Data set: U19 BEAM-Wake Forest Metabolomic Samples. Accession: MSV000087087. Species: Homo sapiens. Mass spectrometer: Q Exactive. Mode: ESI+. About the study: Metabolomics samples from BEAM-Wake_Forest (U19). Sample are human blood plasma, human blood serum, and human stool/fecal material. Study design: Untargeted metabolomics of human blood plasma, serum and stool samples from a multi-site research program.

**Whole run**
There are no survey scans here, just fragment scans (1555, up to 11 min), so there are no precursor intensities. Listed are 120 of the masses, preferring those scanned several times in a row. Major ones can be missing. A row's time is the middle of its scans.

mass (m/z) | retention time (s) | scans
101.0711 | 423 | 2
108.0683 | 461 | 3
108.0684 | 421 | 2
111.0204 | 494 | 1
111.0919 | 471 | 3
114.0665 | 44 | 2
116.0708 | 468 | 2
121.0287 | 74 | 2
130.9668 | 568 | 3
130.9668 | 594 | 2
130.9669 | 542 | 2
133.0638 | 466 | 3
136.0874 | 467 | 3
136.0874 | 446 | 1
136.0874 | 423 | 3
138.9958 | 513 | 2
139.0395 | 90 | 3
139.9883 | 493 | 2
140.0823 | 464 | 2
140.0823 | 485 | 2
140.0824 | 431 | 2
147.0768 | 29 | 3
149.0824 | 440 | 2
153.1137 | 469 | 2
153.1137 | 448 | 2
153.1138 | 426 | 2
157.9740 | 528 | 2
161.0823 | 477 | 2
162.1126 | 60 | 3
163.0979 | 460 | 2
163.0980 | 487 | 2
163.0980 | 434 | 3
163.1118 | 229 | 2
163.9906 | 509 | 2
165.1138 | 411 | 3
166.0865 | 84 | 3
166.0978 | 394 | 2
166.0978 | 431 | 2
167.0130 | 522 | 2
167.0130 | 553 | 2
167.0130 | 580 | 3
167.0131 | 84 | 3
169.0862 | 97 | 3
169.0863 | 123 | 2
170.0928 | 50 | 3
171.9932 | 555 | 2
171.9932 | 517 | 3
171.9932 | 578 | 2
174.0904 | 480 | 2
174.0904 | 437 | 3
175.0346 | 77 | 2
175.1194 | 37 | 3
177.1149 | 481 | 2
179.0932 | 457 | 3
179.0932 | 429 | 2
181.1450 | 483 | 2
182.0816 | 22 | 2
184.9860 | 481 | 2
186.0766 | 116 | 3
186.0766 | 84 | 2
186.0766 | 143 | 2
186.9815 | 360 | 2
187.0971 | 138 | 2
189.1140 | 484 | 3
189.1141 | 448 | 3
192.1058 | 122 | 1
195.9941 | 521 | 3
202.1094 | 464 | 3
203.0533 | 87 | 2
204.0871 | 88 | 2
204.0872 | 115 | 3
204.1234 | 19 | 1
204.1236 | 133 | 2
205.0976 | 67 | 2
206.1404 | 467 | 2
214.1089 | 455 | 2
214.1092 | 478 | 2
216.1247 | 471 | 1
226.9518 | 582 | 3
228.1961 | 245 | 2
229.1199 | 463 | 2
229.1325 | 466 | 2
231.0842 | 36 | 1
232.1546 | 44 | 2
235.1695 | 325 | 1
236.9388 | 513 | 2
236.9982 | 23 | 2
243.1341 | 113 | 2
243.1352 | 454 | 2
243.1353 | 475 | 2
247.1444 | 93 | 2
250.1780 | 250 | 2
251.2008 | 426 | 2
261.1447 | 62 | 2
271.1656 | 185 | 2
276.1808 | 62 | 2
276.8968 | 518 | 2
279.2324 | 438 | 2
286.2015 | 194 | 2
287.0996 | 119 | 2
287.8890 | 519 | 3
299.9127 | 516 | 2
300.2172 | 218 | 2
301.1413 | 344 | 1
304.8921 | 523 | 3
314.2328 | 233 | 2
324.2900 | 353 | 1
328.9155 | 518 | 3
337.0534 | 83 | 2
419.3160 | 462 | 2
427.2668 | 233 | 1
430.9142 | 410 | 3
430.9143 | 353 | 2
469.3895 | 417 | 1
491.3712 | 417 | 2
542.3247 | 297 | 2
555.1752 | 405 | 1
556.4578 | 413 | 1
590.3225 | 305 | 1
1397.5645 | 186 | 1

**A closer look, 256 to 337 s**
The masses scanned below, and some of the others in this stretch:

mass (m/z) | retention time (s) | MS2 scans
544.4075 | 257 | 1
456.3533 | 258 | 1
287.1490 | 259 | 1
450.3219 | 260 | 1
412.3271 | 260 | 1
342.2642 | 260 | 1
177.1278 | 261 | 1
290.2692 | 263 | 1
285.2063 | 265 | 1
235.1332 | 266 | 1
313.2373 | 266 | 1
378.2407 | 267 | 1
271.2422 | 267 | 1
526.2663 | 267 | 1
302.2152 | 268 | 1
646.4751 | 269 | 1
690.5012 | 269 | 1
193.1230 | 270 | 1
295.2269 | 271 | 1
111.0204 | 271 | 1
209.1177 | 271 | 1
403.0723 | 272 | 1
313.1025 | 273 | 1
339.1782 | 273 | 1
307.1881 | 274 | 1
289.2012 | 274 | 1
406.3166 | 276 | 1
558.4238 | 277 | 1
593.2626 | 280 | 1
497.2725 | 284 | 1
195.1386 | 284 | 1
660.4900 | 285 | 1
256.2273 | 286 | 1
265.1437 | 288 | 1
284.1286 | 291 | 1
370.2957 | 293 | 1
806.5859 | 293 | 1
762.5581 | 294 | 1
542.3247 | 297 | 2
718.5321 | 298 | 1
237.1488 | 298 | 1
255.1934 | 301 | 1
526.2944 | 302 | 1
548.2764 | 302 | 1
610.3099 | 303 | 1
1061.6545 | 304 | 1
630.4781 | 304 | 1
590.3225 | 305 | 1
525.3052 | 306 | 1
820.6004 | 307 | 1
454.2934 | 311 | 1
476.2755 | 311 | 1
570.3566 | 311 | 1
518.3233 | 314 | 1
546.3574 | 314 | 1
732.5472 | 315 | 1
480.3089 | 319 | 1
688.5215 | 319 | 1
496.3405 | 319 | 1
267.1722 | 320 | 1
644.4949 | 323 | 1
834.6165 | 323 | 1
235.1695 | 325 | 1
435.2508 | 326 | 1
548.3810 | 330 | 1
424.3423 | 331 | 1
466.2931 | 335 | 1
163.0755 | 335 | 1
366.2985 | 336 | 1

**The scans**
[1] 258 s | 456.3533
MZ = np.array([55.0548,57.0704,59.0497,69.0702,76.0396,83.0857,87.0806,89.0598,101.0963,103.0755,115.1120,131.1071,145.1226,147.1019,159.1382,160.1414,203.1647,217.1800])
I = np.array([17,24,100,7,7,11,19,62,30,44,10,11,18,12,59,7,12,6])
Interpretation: Likely formula C22H46O8 ([M+NH4]+, ion C22H50NO8+).

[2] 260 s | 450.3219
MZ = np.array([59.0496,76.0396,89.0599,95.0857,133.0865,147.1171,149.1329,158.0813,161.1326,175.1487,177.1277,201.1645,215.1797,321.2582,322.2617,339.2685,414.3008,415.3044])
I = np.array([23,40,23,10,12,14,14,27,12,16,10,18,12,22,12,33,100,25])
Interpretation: C26H43NO5, [M+H]+: Glycoursodeoxycholic acid or an isomer (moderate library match). CC(CCC(=O)NCC(=O)O)C1CCC2C3C(O)CC4CC(O)CCC4(C)C3CCC12C The spectrum does not separate it from glycodeoxycholic acid (CC(CCC(=O)NCC(=O)O)C1CCC2C3CCC4CC(O)CCC4(C)C3CC(O)C12C). (Lipids and lipid-like molecules / Steroids and steroid derivatives)

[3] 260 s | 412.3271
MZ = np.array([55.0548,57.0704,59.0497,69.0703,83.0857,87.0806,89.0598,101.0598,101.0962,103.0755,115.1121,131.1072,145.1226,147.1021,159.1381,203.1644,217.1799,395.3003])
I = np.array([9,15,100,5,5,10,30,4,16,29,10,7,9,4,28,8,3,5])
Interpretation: Likely formula C20H42O7 ([M+NH4]+, ion C20H46NO7+).

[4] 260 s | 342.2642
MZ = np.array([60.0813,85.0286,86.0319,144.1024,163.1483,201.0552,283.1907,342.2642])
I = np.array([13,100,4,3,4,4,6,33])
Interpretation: CAR 12:1, C19H35NO4, [M+H]+; acylcarnitine by its class-specific fragments.

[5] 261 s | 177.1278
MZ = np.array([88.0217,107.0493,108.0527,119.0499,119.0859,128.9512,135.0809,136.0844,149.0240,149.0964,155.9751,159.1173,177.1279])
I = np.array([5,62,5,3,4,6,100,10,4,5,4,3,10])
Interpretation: Ion formula C12H17O+; adduct and structure open.
Ranked candidates for C12H16O [M+H]+: 0.09 1-but-3-enyl-4-ethoxybenzene, C=CCCc1ccc(OCC)cc1; 0.03 6-propan-2-yl-3,4-dihydro-2H-chromene, CC(C)c1ccc2c(c1)CCCO2; 0.88 not listed

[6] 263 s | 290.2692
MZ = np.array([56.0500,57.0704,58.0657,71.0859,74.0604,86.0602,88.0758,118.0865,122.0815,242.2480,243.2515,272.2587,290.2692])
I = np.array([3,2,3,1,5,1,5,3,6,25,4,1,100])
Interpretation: Ion formula C16H36NO3+; adduct and structure open.

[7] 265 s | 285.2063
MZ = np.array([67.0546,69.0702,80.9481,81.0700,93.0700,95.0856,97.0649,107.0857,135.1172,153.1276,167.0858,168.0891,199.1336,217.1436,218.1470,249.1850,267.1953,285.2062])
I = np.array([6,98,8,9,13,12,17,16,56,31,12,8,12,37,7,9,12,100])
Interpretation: Likely formula C16H28O4 ([M+H]+, ion C16H29O4+).
Ranked candidates for C16H28O4 [M+H]+: 0.24 3,3-dimethyl-1,5-dioxacyclohexadecane-6,16-dione, CC1(C)COC(=O)CCCCCCCCCC(=O)OC1; 0.22 1,7-dioxacyclooctadecane-8,18-dione, O=C1CCCCCCCCCC(=O)OCCCCCO1; 0.54 not listed

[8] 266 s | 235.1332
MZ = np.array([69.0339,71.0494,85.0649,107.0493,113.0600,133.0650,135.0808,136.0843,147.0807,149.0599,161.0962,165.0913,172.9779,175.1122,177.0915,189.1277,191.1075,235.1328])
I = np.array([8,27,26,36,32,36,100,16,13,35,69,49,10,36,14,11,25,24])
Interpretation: Ion formula C14H19O3+; adduct and structure open.

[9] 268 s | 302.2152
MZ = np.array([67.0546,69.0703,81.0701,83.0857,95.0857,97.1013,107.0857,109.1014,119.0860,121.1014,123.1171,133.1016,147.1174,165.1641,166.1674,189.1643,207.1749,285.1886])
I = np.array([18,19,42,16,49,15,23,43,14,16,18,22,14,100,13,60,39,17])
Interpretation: Ion formula probably C16H32NO2S+.

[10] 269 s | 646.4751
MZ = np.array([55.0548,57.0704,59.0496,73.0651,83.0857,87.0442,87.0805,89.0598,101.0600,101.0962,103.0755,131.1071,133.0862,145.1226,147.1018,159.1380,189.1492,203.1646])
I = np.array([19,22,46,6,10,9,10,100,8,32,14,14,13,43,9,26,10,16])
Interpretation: Likely formula C31H64O12 ([M+NH4]+, ion C31H68NO12+). Class: Organooxygen compounds.

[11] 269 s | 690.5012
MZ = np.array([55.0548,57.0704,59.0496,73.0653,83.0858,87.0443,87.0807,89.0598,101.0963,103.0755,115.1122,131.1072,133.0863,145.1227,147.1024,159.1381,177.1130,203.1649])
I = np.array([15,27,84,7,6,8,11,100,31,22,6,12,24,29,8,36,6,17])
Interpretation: Likely formula C33H68O13 ([M+NH4]+, ion C33H72NO13+).

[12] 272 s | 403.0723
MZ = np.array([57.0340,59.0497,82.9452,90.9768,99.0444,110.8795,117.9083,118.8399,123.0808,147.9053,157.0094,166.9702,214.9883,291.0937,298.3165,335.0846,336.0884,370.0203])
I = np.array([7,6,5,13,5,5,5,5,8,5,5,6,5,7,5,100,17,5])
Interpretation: Low-mass fragments fit 123.0808 C8H11O+, 99.0444 C5H7O2+, 59.0497 C3H7O+, 57.0340 C3H5O+. No confident formula. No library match.

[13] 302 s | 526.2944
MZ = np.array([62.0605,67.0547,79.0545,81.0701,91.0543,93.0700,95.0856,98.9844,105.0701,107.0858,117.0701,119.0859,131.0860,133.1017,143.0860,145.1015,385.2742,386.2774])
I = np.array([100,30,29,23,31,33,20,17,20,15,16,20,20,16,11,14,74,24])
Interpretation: LPE 22:6, C27H44NO7P, [M+H]+; lysophosphatidylethanolamine by its class-specific fragments.

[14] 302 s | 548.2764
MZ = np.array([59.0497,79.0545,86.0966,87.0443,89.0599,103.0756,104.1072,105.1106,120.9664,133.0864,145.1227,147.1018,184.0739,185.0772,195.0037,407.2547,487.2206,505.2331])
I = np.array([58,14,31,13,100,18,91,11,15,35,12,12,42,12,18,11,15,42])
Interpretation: Appears at about the same time as scan 13, and the two masses fit one molecule, C27H44NO7P, as [M+H]+ there and [M+Na]+ here. That would make the ion C27H44NNaO7P+.

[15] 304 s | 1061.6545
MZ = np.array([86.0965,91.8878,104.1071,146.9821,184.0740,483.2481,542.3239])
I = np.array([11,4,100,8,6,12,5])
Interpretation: Ion formula C52H100N2NaO14P2+; adduct and structure open. Class: Glycerophospholipids.

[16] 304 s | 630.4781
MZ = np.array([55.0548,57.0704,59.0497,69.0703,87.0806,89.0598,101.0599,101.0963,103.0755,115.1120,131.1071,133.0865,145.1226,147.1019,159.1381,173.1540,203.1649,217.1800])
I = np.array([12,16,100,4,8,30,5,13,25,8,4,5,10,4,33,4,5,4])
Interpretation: Likely formula C31H64O11 ([M+NH4]+, ion C31H68NO11+). Class: Organooxygen compounds.

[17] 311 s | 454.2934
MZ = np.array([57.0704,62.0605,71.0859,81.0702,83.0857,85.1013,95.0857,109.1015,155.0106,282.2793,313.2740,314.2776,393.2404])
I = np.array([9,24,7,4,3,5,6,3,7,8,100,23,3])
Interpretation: LPE 16:0, C21H44NO7P, [M+H]+; lysophosphatidylethanolamine by its class-specific fragments. The spectrum gives chain length, not branching or attachment site.

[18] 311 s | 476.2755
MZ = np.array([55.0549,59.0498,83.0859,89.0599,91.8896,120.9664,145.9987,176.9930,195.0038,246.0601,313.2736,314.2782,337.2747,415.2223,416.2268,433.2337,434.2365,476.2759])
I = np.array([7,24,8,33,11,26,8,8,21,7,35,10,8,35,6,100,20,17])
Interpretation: Elutes with scan 17, and together they fit one molecule, C21H44NO7P, as [M+H]+ there and [M+Na]+ here. Tentative: LPE 16:0 (C21H44NO7P, [M+Na]+).

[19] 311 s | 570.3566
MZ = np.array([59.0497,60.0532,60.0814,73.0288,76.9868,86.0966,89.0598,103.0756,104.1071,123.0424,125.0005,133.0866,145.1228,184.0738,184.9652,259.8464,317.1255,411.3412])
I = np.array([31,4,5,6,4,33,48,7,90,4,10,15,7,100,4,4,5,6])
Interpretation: Level 3: LPC 22:5 | C30H52NO7P | [M+H]+. The chain is known only by its carbons and double bonds.

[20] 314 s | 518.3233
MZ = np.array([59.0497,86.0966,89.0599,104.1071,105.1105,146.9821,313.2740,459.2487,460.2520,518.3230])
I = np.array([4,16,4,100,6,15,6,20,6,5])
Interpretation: LPC 16:0, C24H50NO7P, [M+Na]+ (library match). Belongs to lysophosphatidylcholine.

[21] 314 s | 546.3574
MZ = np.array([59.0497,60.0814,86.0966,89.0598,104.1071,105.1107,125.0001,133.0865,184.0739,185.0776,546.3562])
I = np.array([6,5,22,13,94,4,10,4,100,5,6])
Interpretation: Fragments are those of a lysophosphatidylcholine. Mass fits LPC 20:3, C28H52NO7P, as [M+H]+.

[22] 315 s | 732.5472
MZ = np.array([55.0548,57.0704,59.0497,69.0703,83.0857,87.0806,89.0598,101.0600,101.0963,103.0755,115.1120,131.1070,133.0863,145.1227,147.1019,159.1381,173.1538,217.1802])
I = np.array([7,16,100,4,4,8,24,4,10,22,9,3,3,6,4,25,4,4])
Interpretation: Likely formula C36H74O13 ([M+NH4]+, ion C36H78NO13+). Class: Organooxygen compounds.

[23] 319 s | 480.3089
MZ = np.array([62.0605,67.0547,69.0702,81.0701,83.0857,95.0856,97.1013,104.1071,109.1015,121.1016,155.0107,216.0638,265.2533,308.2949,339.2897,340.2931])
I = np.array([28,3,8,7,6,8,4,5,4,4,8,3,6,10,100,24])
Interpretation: [M+H]+ of LPE 18:1, C23H46NO7P (rule-based lipid annotation).

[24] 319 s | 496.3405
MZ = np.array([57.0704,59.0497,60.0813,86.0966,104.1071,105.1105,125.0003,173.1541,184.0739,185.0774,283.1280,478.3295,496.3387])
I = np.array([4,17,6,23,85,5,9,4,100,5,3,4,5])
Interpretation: Fragments are those of a lysophosphatidylcholine. Mass fits LPC 16:0, C24H50NO7P, as [M+H]+.

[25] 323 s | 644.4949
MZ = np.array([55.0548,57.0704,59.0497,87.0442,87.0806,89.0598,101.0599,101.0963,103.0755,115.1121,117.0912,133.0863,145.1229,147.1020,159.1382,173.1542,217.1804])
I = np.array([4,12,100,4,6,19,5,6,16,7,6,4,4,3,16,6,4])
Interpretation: Likely formula C32H66O11 ([M+NH4]+, ion C32H70NO11+). Class: Organooxygen compounds.

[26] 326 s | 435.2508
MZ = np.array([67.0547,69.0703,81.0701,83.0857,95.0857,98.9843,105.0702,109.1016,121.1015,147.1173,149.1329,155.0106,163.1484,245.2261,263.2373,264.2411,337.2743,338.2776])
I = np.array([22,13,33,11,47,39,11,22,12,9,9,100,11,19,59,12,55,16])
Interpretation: Likely formula C21H39O7P ([M+H]+, ion C21H40O7P+). Class: Glycerophospholipids.

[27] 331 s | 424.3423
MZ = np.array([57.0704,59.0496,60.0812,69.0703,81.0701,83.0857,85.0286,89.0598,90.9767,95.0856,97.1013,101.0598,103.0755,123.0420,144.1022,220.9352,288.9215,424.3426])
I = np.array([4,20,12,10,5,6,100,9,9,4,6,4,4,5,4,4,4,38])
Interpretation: Ion formula C25H46NO4+; adduct and structure open.

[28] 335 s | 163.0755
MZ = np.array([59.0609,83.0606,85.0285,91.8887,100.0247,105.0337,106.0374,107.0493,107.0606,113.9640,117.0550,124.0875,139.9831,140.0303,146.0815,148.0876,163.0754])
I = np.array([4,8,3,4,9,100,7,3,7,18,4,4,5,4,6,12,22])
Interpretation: Ion formula C10H11O2+; adduct and structure open.
Ranked candidates: 0.41 Benzoylacetone, CC(=O)CC(=O)c1ccccc1 as [M+H]+; 0.06 Allyl benzoate, C=CCOC(=O)c1ccccc1 as [M+H]+; 0.03 3-hydroxypropyl benzoate, O=C(OCCCO)c1ccccc1 as [M+H-H2O]+; 0.50 not listed

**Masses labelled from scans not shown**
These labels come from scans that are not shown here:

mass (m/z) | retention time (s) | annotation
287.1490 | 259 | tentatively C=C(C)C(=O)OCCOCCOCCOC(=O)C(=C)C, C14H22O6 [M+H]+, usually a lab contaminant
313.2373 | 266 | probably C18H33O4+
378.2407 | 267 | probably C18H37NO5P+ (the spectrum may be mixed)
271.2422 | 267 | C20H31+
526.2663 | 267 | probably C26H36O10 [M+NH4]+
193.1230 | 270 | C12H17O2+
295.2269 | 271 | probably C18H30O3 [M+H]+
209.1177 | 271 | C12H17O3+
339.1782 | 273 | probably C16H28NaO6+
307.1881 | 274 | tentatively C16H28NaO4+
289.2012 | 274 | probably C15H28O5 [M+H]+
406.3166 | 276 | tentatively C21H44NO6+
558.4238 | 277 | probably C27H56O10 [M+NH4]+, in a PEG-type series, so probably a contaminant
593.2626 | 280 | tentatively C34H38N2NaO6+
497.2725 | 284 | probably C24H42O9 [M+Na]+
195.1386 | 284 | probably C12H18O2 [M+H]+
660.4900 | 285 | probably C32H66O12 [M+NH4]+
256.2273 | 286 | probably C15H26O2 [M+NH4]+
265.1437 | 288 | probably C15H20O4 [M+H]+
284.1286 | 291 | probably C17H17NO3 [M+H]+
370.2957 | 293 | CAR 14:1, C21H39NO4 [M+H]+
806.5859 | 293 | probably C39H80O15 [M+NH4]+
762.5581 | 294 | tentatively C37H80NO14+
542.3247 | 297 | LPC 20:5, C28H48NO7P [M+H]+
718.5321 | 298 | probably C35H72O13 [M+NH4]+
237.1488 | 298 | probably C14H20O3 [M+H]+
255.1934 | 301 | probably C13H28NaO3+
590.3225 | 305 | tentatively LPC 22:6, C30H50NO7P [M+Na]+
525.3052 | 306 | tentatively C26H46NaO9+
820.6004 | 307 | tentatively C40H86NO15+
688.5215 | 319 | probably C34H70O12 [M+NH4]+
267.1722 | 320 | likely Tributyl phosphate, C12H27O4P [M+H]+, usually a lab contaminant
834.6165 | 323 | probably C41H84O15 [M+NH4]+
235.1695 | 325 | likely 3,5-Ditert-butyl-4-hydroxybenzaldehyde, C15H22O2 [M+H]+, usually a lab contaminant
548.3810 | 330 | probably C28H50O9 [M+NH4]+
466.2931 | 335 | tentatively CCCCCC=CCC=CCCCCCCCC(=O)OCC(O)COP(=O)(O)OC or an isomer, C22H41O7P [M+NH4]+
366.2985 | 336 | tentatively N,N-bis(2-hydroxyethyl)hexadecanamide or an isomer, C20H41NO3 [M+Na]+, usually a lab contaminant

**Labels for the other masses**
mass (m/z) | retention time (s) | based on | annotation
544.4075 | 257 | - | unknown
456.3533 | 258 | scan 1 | probably C22H46O8 [M+NH4]+
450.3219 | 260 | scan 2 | tentatively Glycoursodeoxycholic acid or an isomer, C26H43NO5 [M+H]+
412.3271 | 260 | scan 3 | probably C20H42O7 [M+NH4]+
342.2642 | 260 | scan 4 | CAR 12:1, C19H35NO4 [M+H]+
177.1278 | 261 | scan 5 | C12H17O+
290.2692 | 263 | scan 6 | C16H36NO3+
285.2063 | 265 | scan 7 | probably C16H28O4 [M+H]+
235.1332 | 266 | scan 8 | C14H19O3+
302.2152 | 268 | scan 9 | tentatively C16H32NO2S+
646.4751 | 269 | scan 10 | probably C31H64O12 [M+NH4]+, in a PEG-type series, so probably a contaminant
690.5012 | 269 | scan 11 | probably C33H68O13 [M+NH4]+, in a PEG-type series, so probably a contaminant
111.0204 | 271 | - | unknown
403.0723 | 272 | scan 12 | unknown
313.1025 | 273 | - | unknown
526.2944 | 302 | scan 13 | LPE 22:6, C27H44NO7P [M+H]+
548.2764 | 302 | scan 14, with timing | probably [M+Na]+ of the molecule that gives 526.2944 (LPE 22:6)
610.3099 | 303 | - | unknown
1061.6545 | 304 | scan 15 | C52H100N2NaO14P2+
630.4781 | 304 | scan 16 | probably C31H64O11 [M+NH4]+
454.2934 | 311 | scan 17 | LPE 16:0, C21H44NO7P [M+H]+
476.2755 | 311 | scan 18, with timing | probably [M+Na]+ of the molecule that gives 454.2934 (LPE 16:0)
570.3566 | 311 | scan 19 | LPC 22:5, C30H52NO7P [M+H]+
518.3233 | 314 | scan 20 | putatively LPC 16:0, C24H50NO7P [M+Na]+
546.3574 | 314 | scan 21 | LPC 20:3, C28H52NO7P [M+H]+
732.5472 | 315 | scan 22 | probably C36H74O13 [M+NH4]+
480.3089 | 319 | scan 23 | LPE 18:1, C23H46NO7P [M+H]+
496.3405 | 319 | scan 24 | LPC 16:0, C24H50NO7P [M+H]+
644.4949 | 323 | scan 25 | probably C32H66O11 [M+NH4]+
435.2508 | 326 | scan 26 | probably C21H39O7P [M+H]+
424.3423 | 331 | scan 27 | C25H46NO4+
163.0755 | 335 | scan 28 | C10H11O2+

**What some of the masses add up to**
- At 302 s, 2 masses probably come from one molecule, LPE 22:6 (C27H44NO7P): 526.2944 [M+H]+ and 548.2764 [M+Na]+.
- At 311 s, 2 masses probably come from one molecule, LPE 16:0 (C21H44NO7P): 454.2934 [M+H]+ and 476.2755 [M+Na]+.